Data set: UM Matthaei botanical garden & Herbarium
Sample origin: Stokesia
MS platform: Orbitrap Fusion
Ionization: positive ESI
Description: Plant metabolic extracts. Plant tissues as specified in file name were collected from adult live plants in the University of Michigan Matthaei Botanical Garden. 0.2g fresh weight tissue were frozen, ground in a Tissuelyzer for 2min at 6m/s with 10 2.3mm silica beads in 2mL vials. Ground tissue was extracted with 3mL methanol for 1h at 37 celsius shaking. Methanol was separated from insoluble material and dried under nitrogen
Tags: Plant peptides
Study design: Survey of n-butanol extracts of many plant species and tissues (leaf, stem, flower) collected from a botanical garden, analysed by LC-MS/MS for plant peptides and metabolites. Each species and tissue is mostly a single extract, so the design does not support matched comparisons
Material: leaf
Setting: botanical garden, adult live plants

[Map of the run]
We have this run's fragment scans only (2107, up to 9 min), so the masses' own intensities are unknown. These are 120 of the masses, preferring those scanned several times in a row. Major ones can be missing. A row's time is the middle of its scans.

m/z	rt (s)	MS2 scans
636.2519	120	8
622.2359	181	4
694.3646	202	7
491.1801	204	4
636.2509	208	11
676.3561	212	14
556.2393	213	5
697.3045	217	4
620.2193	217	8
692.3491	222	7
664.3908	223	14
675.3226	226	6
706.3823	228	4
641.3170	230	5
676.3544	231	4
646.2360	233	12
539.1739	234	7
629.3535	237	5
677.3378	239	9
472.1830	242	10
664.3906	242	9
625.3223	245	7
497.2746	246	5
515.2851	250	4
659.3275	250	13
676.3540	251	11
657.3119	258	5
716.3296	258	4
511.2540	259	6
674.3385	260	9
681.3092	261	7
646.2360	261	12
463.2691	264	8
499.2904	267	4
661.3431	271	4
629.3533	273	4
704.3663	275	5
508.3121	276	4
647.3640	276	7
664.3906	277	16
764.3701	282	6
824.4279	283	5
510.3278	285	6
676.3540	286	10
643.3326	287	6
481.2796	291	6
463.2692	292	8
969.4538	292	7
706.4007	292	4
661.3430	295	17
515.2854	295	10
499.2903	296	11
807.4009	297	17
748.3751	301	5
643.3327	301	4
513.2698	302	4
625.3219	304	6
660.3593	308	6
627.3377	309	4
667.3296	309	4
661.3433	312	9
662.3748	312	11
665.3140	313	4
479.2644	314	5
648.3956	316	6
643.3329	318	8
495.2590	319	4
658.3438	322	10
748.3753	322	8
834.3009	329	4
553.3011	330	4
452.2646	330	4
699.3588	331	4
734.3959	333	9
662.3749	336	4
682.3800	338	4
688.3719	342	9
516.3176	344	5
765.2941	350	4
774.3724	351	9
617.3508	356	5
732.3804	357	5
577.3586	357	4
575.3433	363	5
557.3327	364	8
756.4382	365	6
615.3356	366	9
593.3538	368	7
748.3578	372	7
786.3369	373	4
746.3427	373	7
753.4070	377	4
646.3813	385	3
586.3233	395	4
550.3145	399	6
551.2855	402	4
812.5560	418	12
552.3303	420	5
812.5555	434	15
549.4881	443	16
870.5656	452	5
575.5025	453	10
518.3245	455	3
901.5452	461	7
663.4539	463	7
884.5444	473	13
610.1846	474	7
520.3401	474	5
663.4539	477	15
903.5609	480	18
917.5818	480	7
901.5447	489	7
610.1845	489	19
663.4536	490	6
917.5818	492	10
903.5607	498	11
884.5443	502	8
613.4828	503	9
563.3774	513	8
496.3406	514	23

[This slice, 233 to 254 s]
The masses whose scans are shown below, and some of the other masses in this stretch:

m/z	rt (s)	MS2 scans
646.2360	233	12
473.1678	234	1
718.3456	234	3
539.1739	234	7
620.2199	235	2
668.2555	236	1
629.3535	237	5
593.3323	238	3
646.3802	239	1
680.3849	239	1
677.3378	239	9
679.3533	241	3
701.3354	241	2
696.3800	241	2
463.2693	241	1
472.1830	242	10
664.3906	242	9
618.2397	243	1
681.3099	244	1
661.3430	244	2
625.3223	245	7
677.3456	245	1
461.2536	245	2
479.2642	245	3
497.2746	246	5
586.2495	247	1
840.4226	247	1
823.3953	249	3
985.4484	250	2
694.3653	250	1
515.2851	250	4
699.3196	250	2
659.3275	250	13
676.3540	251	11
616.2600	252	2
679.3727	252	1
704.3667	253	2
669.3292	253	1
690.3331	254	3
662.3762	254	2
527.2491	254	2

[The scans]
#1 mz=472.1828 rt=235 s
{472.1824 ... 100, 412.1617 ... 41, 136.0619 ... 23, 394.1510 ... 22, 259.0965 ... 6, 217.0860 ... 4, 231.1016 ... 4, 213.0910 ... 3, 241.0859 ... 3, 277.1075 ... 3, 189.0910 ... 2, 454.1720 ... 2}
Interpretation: Formula candidates: C22H26N5O7+, score 0.28. Mass differences fit C2H4O2 to 412.1617. By mass alone: 136.0619 C5H6N5+. Commonly read as 136.0619 (protonated adenine), though other structures fit.

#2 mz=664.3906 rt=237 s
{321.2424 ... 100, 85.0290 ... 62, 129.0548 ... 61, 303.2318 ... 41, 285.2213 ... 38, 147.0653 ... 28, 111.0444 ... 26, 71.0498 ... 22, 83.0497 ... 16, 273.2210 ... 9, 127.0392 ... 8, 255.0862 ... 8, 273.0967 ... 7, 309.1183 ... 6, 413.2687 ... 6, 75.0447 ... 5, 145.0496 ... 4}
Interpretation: C32H58NO13+; most likely C32H54O13 as [M+NH4]+. No structure assigned. Class: Prenol lipids.
Assigned peaks: m/z 321.2424 C20H33O3+ | m/z 309.1183 C12H21O9+ | m/z 303.2318 C20H31O2+ | m/z 285.2213 C20H29O+ | m/z 273.2210 C19H29O+ | m/z 273.0967 C12H17O7+ | m/z 255.0862 C12H15O6+ | m/z 147.0653 C6H11O4+ | m/z 145.0496 C6H9O4+ | m/z 129.0548 C6H9O3+ | m/z 127.0392 C6H7O3+ | m/z 111.0444 C6H7O2+ | m/z 85.0290 C4H5O2+ | m/z 83.0497 C5H7O+ | m/z 75.0447 C3H7O2+ | m/z 71.0498 C4H7O+

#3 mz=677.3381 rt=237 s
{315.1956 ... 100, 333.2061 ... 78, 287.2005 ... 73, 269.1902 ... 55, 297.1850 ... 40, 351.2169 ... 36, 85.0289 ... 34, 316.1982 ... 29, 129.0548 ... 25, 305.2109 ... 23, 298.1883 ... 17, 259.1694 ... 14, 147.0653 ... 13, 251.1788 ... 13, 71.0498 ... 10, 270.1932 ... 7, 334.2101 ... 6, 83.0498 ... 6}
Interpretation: C32H53O15+; most likely C32H52O15 as [M+H]+. No structure assigned. Class: Prenol lipids.
Assigned peaks: m/z 351.2169 C20H31O5+ | m/z 333.2061 C20H29O4+ | m/z 315.1956 C20H27O3+ | m/z 305.2109 C19H29O3+ | m/z 297.1850 C20H25O2+ | m/z 287.2005 C19H27O2+ | m/z 269.1902 C19H25O+ | m/z 259.1694 C17H23O2+ | m/z 251.1788 C19H23+ | m/z 147.0653 C6H11O4+ | m/z 129.0548 C6H9O3+ | m/z 85.0289 C4H5O2+ | m/z 83.0498 C5H7O+ | m/z 71.0498 C4H7O+

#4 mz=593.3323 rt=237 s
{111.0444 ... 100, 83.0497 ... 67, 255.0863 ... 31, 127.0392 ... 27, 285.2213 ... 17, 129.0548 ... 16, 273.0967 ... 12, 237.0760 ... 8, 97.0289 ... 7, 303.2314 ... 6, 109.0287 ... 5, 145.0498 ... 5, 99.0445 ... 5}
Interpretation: Composition C32H49O10+; not identified further.
Assigned peaks: m/z 303.2314 C20H31O2+ | m/z 285.2213 C20H29O+ | m/z 273.0967 C12H17O7+ | m/z 255.0863 C12H15O6+ | m/z 237.0760 C12H13O5+ | m/z 145.0498 C6H9O4+ | m/z 129.0548 C6H9O3+ | m/z 127.0392 C6H7O3+ | m/z 111.0444 C6H7O2+ | m/z 109.0287 C6H5O2+ | m/z 99.0445 C5H7O2+ | m/z 97.0289 C5H5O2+ | m/z 83.0497 C5H7O+

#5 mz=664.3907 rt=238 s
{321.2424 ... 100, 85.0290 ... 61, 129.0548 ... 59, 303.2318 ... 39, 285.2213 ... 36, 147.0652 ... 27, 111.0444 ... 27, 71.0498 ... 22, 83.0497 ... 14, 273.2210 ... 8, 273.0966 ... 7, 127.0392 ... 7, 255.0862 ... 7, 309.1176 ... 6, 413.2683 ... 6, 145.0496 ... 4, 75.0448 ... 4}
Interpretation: C32H58NO13+; most likely C32H54O13 as [M+NH4]+. No structure assigned. Class: Prenol lipids.
Assigned peaks: m/z 321.2424 C20H33O3+ | m/z 309.1176 C12H21O9+ | m/z 303.2318 C20H31O2+ | m/z 285.2213 C20H29O+ | m/z 273.2210 C19H29O+ | m/z 273.0966 C12H17O7+ | m/z 255.0862 C12H15O6+ | m/z 147.0652 C6H11O4+ | m/z 145.0496 C6H9O4+ | m/z 129.0548 C6H9O3+ | m/z 127.0392 C6H7O3+ | m/z 111.0444 C6H7O2+ | m/z 85.0290 C4H5O2+ | m/z 83.0497 C5H7O+ | m/z 75.0448 C3H7O2+ | m/z 71.0498 C4H7O+

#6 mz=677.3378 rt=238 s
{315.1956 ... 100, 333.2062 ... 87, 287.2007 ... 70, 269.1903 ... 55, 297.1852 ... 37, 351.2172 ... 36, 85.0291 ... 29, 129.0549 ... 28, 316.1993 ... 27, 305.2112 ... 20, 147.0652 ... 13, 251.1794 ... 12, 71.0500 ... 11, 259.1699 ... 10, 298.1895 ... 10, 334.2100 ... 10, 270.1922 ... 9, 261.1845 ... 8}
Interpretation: Composition C32H53O15+; not identified further. Class: Prenol lipids.
Assigned peaks: m/z 351.2172 C20H31O5+ | m/z 333.2062 C20H29O4+ | m/z 315.1956 C20H27O3+ | m/z 305.2112 C19H29O3+ | m/z 297.1852 C20H25O2+ | m/z 287.2007 C19H27O2+ | m/z 269.1903 C19H25O+ | m/z 261.1845 C17H25O2+ | m/z 259.1699 C17H23O2+ | m/z 251.1794 C19H23+ | m/z 147.0652 C6H11O4+ | m/z 129.0549 C6H9O3+ | m/z 85.0291 C4H5O2+ | m/z 71.0500 C4H7O+

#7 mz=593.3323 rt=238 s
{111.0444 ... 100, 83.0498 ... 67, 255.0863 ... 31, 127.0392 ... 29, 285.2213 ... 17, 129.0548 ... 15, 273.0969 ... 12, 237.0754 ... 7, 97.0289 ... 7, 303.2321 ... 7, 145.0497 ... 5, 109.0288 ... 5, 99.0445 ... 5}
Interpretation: Composition C32H49O10+; not identified further.
Assigned peaks: m/z 303.2321 C20H31O2+ | m/z 285.2213 C20H29O+ | m/z 273.0969 C12H17O7+ | m/z 255.0863 C12H15O6+ | m/z 237.0754 C12H13O5+ | m/z 145.0497 C6H9O4+ | m/z 129.0548 C6H9O3+ | m/z 127.0392 C6H7O3+ | m/z 111.0444 C6H7O2+ | m/z 109.0288 C6H5O2+ | m/z 99.0445 C5H7O2+ | m/z 97.0289 C5H5O2+ | m/z 83.0498 C5H7O+

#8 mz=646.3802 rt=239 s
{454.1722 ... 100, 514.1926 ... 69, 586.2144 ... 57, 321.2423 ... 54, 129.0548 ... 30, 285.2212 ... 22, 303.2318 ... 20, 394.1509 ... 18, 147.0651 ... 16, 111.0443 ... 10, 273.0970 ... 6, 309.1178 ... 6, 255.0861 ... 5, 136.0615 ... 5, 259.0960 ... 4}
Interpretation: Best ion formula, uncertain: C32H56NO12+.

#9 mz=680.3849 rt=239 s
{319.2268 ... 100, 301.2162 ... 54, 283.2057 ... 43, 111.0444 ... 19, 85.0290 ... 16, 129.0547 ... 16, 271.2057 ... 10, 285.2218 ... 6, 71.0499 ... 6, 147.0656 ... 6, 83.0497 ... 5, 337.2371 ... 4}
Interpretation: C32H58NO14+; most likely C32H54O14 as [M+NH4]+. No structure assigned.
Assigned peaks: m/z 337.2371 C20H33O4+ | m/z 319.2268 C20H31O3+ | m/z 301.2162 C20H29O2+ | m/z 285.2218 C20H29O+ | m/z 283.2057 C20H27O+ | m/z 271.2057 C19H27O+ | m/z 147.0656 C6H11O4+ | m/z 129.0547 C6H9O3+ | m/z 111.0444 C6H7O2+ | m/z 85.0290 C4H5O2+ | m/z 83.0497 C5H7O+ | m/z 71.0499 C4H7O+

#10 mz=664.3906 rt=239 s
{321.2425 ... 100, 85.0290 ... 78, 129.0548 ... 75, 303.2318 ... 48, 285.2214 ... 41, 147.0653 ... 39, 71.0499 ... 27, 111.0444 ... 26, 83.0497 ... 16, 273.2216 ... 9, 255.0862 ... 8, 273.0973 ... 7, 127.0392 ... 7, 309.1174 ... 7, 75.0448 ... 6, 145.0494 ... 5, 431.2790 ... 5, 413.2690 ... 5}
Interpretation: C32H58NO13+; most likely C32H54O13 as [M+NH4]+. No structure assigned. Class: Prenol lipids.
Assigned peaks: m/z 321.2425 C20H33O3+ | m/z 309.1174 C12H21O9+ | m/z 303.2318 C20H31O2+ | m/z 285.2214 C20H29O+ | m/z 273.2216 C19H29O+ | m/z 273.0973 C12H17O7+ | m/z 255.0862 C12H15O6+ | m/z 147.0653 C6H11O4+ | m/z 145.0494 C6H9O4+ | m/z 129.0548 C6H9O3+ | m/z 127.0392 C6H7O3+ | m/z 111.0444 C6H7O2+ | m/z 85.0290 C4H5O2+ | m/z 83.0497 C5H7O+ | m/z 75.0448 C3H7O2+ | m/z 71.0499 C4H7O+

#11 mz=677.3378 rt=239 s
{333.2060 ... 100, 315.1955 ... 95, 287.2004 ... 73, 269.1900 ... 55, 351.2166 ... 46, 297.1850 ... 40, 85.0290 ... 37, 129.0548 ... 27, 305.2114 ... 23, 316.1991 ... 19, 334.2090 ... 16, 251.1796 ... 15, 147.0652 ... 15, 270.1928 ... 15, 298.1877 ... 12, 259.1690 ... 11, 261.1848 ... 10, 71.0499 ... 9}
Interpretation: C32H53O15+; most likely C32H52O15 as [M+H]+. No structure assigned. Class: Prenol lipids.
Assigned peaks: m/z 351.2166 C20H31O5+ | m/z 333.2060 C20H29O4+ | m/z 315.1955 C20H27O3+ | m/z 305.2114 C19H29O3+ | m/z 297.1850 C20H25O2+ | m/z 287.2004 C19H27O2+ | m/z 269.1900 C19H25O+ | m/z 261.1848 C17H25O2+ | m/z 259.1690 C17H23O2+ | m/z 251.1796 C19H23+ | m/z 147.0652 C6H11O4+ | m/z 129.0548 C6H9O3+ | m/z 85.0290 C4H5O2+ | m/z 71.0499 C4H7O+

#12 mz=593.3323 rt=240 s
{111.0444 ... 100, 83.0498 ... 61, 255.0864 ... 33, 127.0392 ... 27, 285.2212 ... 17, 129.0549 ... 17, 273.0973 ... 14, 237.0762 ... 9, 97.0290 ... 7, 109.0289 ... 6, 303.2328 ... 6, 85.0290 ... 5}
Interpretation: Composition C32H49O10+; not identified further.
Assigned peaks: m/z 303.2328 C20H31O2+ | m/z 285.2212 C20H29O+ | m/z 273.0973 C12H17O7+ | m/z 255.0864 C12H15O6+ | m/z 237.0762 C12H13O5+ | m/z 129.0549 C6H9O3+ | m/z 127.0392 C6H7O3+ | m/z 111.0444 C6H7O2+ | m/z 109.0289 C6H5O2+ | m/z 97.0290 C5H5O2+ | m/z 85.0290 C4H5O2+ | m/z 83.0498 C5H7O+

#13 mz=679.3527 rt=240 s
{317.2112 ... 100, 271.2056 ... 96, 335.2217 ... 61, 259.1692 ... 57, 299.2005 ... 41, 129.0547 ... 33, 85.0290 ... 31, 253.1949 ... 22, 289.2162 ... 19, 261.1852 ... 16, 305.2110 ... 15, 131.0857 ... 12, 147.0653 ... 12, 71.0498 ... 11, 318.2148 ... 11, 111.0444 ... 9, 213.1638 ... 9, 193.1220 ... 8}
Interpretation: C32H55O15+; most likely C32H54O15 as [M+H]+. No structure assigned.
Assigned peaks: m/z 335.2217 C20H31O4+ | m/z 317.2112 C20H29O3+ | m/z 305.2110 C19H29O3+ | m/z 299.2005 C20H27O2+ | m/z 289.2162 C19H29O2+ | m/z 271.2056 C19H27O+ | m/z 261.1852 C17H25O2+ | m/z 259.1692 C17H23O2+ | m/z 253.1949 C19H25+ | m/z 213.1638 C16H21+ | m/z 193.1220 C12H17O2+ | m/z 147.0653 C6H11O4+ | m/z 131.0857 C10H11+ | m/z 129.0547 C6H9O3+ | m/z 111.0444 C6H7O2+ | m/z 85.0290 C4H5O2+ | m/z 71.0498 C4H7O+

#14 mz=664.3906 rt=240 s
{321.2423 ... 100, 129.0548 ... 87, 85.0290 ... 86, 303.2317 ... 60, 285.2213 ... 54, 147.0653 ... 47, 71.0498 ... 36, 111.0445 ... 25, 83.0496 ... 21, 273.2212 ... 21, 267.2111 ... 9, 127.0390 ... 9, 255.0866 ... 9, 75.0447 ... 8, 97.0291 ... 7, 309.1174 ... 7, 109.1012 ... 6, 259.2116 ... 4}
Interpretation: C32H58NO13+; most likely C32H54O13 as [M+NH4]+. No structure assigned. Class: Prenol lipids.
Assigned peaks: m/z 321.2423 C20H33O3+ | m/z 309.1174 C12H21O9+ | m/z 303.2317 C20H31O2+ | m/z 285.2213 C20H29O+ | m/z 273.2212 C19H29O+ | m/z 267.2111 C20H27+ | m/z 255.0866 C12H15O6+ | m/z 147.0653 C6H11O4+ | m/z 129.0548 C6H9O3+ | m/z 127.0390 C6H7O3+ | m/z 111.0445 C6H7O2+ | m/z 109.1012 C8H13+ | m/z 97.0291 C5H5O2+ | m/z 85.0290 C4H5O2+ | m/z 83.0496 C5H7O+ | m/z 75.0447 C3H7O2+ | m/z 71.0498 C4H7O+

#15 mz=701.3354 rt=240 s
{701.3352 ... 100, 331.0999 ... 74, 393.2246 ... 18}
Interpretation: Elutes with scan 13, and together they fit one molecule, C32H54O15, as [M+H]+ there and [M+Na]+ here. That would make the ion C32H54NaO15+.
Possible structures for C32H54O15 [M+Na]+ (probability): CC(=CCO)CCC=C(C)CCC=C(C)COC1OC(CO)C(O)C(OC2OCC(O)C(O)C2O)C1OC1OC(C)C(O)C(O)C1O (0.07) | CC(=CCCC(C)=CCCC(C)=CCOC1OC(CO)C(O)C(OC2OCC(O)C(O)C2O)C1OC1OC(C)C(O)C(O)C1O)CO (0.05) | not listed (0.88)
Assigned peaks: m/z 701.3352 C32H54NaO15+ precursor | m/z 393.2246 C20H34NaO6+ | m/z 331.0999 C12H20NaO9+

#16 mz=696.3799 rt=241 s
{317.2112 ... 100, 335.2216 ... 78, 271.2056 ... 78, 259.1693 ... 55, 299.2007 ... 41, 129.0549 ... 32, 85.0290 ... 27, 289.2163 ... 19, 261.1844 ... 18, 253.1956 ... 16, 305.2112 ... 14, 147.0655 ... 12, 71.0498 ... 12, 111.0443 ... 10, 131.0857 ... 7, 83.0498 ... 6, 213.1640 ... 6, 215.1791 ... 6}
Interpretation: Appears at about the same time as scan 13, and together they fit one molecule, C32H54O15, as [M+H]+ there and [M+NH4]+ here. The ion is then C32H58NO15+.
Assigned peaks: m/z 335.2216 C20H31O4+ | m/z 317.2112 C20H29O3+ | m/z 305.2112 C19H29O3+ | m/z 299.2007 C20H27O2+ | m/z 289.2163 C19H29O2+ | m/z 271.2056 C19H27O+ | m/z 261.1844 C17H25O2+ | m/z 259.1693 C17H23O2+ | m/z 253.1956 C19H25+ | m/z 215.1791 C16H23+ | m/z 213.1640 C16H21+ | m/z 147.0655 C6H11O4+ | m/z 131.0857 C10H11+ | m/z 129.0549 C6H9O3+ | m/z 111.0443 C6H7O2+ | m/z 85.0290 C4H5O2+ | m/z 83.0498 C5H7O+ | m/z 71.0498 C4H7O+

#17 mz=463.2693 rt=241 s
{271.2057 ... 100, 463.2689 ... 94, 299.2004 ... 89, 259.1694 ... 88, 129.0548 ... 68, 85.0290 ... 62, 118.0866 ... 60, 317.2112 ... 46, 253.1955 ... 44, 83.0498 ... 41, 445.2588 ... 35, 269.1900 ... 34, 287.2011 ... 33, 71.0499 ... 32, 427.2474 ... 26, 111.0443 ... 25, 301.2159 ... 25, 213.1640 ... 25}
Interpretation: Composition C26H39O7+; not identified further. Class: Prenol lipids.
Assigned peaks: m/z 463.2689 C26H39O7+ precursor | m/z 445.2588 C26H37O6+ (H2O lost) | m/z 427.2474 C26H35O5+ (2 H2O lost) | m/z 317.2112 C20H29O3+ | m/z 301.2159 C20H29O2+ | m/z 299.2004 C20H27O2+ | m/z 287.2011 C19H27O2+ | m/z 271.2057 C19H27O+ | m/z 269.1900 C19H25O+ | m/z 259.1694 C17H23O2+ | m/z 253.1955 C19H25+ | m/z 213.1640 C16H21+ | m/z 129.0548 C6H9O3+ | m/z 111.0443 C6H7O2+ | m/z 85.0290 C4H5O2+ | m/z 83.0498 C5H7O+ | m/z 71.0499 C4H7O+

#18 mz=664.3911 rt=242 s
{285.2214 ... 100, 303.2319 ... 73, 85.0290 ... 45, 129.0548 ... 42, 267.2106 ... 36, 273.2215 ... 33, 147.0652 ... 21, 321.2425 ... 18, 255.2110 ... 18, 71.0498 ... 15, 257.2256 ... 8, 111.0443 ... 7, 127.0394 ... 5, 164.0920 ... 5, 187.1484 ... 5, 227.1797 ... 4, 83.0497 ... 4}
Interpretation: C32H58NO13+; most likely C32H54O13 as [M+NH4]+. No structure assigned. Class: Prenol lipids.
Assigned peaks: m/z 321.2425 C20H33O3+ | m/z 303.2319 C20H31O2+ | m/z 285.2214 C20H29O+ | m/z 273.2215 C19H29O+ | m/z 267.2106 C20H27+ | m/z 257.2256 C19H29+ | m/z 255.2110 C19H27+ | m/z 227.1797 C17H23+ | m/z 187.1484 C14H19+ | m/z 164.0920 C6H14NO4+ | m/z 147.0652 C6H11O4+ | m/z 129.0548 C6H9O3+ | m/z 127.0394 C6H7O3+ | m/z 111.0443 C6H7O2+ | m/z 85.0290 C4H5O2+ | m/z 83.0497 C5H7O+ | m/z 71.0498 C4H7O+

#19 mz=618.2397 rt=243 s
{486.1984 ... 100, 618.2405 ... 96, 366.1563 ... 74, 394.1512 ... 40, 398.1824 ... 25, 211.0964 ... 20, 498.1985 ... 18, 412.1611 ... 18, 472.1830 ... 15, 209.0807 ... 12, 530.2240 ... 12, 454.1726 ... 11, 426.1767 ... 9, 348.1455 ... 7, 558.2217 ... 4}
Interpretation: The ion is best explained as C27H40NO15+.
Assigned peaks: m/z 618.2405 C27H40NO15+ precursor | m/z 530.2240 C24H36NO12+ (C3H4O3 lost) | m/z 498.1985 C23H32NO11+ | m/z 486.1984 C22H32NO11+ | m/z 472.1830 C21H30NO11+ | m/z 454.1726 C21H28NO10+ | m/z 426.1767 C20H28NO9+ | m/z 412.1611 C19H26NO9+ | m/z 398.1824 C19H28NO8+ | m/z 394.1512 C19H24NO8+ | m/z 366.1563 C18H24NO7+ | m/z 348.1455 C18H22NO6+ | m/z 211.0964 C11H15O4+ | m/z 209.0807 C11H13O4+

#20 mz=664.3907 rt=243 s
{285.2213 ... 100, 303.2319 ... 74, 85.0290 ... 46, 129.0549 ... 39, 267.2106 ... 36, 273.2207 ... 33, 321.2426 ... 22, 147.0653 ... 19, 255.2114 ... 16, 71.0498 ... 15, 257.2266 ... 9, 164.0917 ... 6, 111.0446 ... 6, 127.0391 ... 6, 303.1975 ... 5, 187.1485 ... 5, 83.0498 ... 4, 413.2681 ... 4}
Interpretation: C32H58NO13+; most likely C32H54O13 as [M+NH4]+. No structure assigned. Class: Prenol lipids.
Assigned peaks: m/z 321.2426 C20H33O3+ | m/z 303.2319 C20H31O2+ | m/z 285.2213 C20H29O+ | m/z 273.2207 C19H29O+ | m/z 267.2106 C20H27+ | m/z 257.2266 C19H29+ | m/z 255.2114 C19H27+ | m/z 187.1485 C14H19+ | m/z 164.0917 C6H14NO4+ | m/z 147.0653 C6H11O4+ | m/z 129.0549 C6H9O3+ | m/z 127.0391 C6H7O3+ | m/z 111.0446 C6H7O2+ | m/z 85.0290 C4H5O2+ | m/z 83.0498 C5H7O+ | m/z 71.0498 C4H7O+

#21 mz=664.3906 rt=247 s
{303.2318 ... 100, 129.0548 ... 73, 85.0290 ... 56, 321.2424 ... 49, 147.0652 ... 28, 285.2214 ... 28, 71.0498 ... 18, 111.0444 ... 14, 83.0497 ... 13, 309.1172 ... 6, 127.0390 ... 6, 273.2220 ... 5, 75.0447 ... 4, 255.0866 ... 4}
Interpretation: C32H58NO13+; most likely C32H54O13 as [M+NH4]+. No structure assigned. Class: Prenol lipids.
Assigned peaks: m/z 321.2424 C20H33O3+ | m/z 309.1172 C12H21O9+ | m/z 303.2318 C20H31O2+ | m/z 285.2214 C20H29O+ | m/z 273.2220 C19H29O+ | m/z 255.0866 C12H15O6+ | m/z 147.0652 C6H11O4+ | m/z 129.0548 C6H9O3+ | m/z 127.0390 C6H7O3+ | m/z 111.0444 C6H7O2+ | m/z 85.0290 C4H5O2+ | m/z 83.0497 C5H7O+ | m/z 75.0447 C3H7O2+ | m/z 71.0498 C4H7O+

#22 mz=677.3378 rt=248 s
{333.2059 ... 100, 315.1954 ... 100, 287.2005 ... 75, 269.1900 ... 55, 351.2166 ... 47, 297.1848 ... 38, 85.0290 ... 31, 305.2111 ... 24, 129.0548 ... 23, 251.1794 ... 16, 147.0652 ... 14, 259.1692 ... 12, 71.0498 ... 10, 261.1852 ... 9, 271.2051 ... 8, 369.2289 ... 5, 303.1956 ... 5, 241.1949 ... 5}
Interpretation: C32H53O15+; most likely C32H52O15 as [M+H]+. No structure assigned. Class: Prenol lipids.
Assigned peaks: m/z 369.2289 C20H33O6+ | m/z 351.2166 C20H31O5+ | m/z 333.2059 C20H29O4+ | m/z 315.1954 C20H27O3+ | m/z 305.2111 C19H29O3+ | m/z 303.1956 C19H27O3+ | m/z 297.1848 C20H25O2+ | m/z 287.2005 C19H27O2+ | m/z 271.2051 C19H27O+ | m/z 269.1900 C19H25O+ | m/z 261.1852 C17H25O2+ | m/z 259.1692 C17H23O2+ | m/z 251.1794 C19H23+ | m/z 241.1949 C18H25+ | m/z 147.0652 C6H11O4+ | m/z 129.0548 C6H9O3+ | m/z 85.0290 C4H5O2+ | m/z 71.0498 C4H7O+

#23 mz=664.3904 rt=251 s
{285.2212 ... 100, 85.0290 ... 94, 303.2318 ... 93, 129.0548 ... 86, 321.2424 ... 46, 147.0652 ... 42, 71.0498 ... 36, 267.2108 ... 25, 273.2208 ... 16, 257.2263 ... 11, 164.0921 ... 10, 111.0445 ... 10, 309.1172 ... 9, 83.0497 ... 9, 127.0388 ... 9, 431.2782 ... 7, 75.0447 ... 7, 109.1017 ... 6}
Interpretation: C32H58NO13+; most likely C32H54O13 as [M+NH4]+. No structure assigned. Class: Prenol lipids.
Assigned peaks: m/z 321.2424 C20H33O3+ | m/z 309.1172 C12H21O9+ | m/z 303.2318 C20H31O2+ | m/z 285.2212 C20H29O+ | m/z 273.2208 C19H29O+ | m/z 267.2108 C20H27+ | m/z 257.2263 C19H29+ | m/z 164.0921 C6H14NO4+ | m/z 147.0652 C6H11O4+ | m/z 129.0548 C6H9O3+ | m/z 127.0388 C6H7O3+ | m/z 111.0445 C6H7O2+ | m/z 109.1017 C8H13+ | m/z 85.0290 C4H5O2+ | m/z 83.0497 C5H7O+ | m/z 75.0447 C3H7O2+ | m/z 71.0498 C4H7O+

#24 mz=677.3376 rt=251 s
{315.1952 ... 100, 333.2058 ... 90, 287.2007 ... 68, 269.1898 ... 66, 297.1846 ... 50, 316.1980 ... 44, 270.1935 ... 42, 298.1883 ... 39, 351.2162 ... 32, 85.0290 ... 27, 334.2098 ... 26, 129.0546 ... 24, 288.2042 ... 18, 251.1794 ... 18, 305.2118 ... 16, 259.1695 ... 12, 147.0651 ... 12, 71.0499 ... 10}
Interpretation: C32H53O15+; most likely C32H52O15 as [M+H]+. No structure assigned. Class: Prenol lipids.
Assigned peaks: m/z 351.2162 C20H31O5+ | m/z 333.2058 C20H29O4+ | m/z 315.1952 C20H27O3+ | m/z 305.2118 C19H29O3+ | m/z 297.1846 C20H25O2+ | m/z 287.2007 C19H27O2+ | m/z 269.1898 C19H25O+ | m/z 259.1695 C17H23O2+ | m/z 251.1794 C19H23+ | m/z 147.0651 C6H11O4+ | m/z 129.0546 C6H9O3+ | m/z 85.0290 C4H5O2+ | m/z 71.0499 C4H7O+

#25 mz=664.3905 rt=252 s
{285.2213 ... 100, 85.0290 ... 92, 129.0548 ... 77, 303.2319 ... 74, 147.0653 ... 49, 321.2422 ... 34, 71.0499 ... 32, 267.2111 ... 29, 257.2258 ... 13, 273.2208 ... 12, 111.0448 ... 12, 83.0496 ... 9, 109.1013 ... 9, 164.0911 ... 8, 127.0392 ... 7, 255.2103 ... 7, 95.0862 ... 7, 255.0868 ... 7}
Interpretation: C32H58NO13+; most likely C32H54O13 as [M+NH4]+. No structure assigned. Class: Prenol lipids.
Assigned peaks: m/z 321.2422 C20H33O3+ | m/z 303.2319 C20H31O2+ | m/z 285.2213 C20H29O+ | m/z 273.2208 C19H29O+ | m/z 267.2111 C20H27+ | m/z 257.2258 C19H29+ | m/z 255.2103 C19H27+ | m/z 255.0868 C12H15O6+ | m/z 164.0911 C6H14NO4+ | m/z 147.0653 C6H11O4+ | m/z 129.0548 C6H9O3+ | m/z 127.0392 C6H7O3+ | m/z 111.0448 C6H7O2+ | m/z 109.1013 C8H13+ | m/z 95.0862 C7H11+ | m/z 85.0290 C4H5O2+ | m/z 83.0496 C5H7O+ | m/z 71.0499 C4H7O+

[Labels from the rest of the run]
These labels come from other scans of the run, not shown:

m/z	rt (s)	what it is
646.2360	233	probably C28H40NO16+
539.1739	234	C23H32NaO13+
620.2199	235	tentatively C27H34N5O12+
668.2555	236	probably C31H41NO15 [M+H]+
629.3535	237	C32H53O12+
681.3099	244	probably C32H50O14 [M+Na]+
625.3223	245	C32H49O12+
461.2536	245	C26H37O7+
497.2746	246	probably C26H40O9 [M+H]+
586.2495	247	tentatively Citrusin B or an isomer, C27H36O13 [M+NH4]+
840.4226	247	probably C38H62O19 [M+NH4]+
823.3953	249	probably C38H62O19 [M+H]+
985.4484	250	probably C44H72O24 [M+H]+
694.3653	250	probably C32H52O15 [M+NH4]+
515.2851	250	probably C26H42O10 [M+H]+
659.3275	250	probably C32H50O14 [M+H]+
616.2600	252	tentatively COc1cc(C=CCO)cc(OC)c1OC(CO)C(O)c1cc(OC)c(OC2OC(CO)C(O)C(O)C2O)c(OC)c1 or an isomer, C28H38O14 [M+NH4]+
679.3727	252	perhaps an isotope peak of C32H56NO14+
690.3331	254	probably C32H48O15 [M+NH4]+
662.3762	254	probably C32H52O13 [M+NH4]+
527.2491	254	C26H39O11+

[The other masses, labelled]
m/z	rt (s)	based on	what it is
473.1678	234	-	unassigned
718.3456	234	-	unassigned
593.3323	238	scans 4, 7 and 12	C32H49O10+
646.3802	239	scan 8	tentatively C32H56NO12+
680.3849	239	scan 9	probably C32H54O14 [M+NH4]+
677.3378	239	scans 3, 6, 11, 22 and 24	probably C32H52O15 [M+H]+
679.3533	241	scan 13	probably C32H54O15 [M+H]+
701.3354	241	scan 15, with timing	probably [M+Na]+ of the molecule that gives 679.3533 (C32H54O15)
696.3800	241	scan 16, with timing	probably [M+NH4]+ of the molecule that gives 679.3533 (C32H54O15)
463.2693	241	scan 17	C26H39O7+
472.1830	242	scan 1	unassigned
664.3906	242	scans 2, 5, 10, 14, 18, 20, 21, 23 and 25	probably C32H54O13 [M+NH4]+
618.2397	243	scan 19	C27H40NO15+
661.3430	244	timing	probably [M+H-H2O]+ of the molecule that gives 679.3533 (C32H54O15)
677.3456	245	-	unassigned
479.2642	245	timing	probably [M+H-2H2O]+ of the molecule that gives 515.2851 (C26H42O10)
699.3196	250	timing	probably [M+Na]+ of the molecule that gives 694.3653 (C32H52O15)
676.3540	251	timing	probably [M+NH4]+ of the molecule that gives 659.3275 (C32H50O14)
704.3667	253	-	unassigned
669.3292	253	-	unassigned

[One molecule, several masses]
- At 241 s, 4 masses probably come from one molecule, C32H54O15: 679.3533 [M+H]+, 701.3354 [M+Na]+, 696.3800 [M+NH4]+ and 661.3430 [M+H-H2O]+.
- At 250 s, 2 masses probably come from one molecule, C32H52O15: 694.3653 [M+NH4]+ and 699.3196 [M+Na]+.
- At 250 s, 2 masses probably come from one molecule, C26H42O10: 515.2851 [M+H]+ and 479.2642 [M+H-2H2O]+.
- At 250 s, 2 masses probably come from one molecule, C32H50O14: 659.3275 [M+H]+ and 676.3540 [M+NH4]+.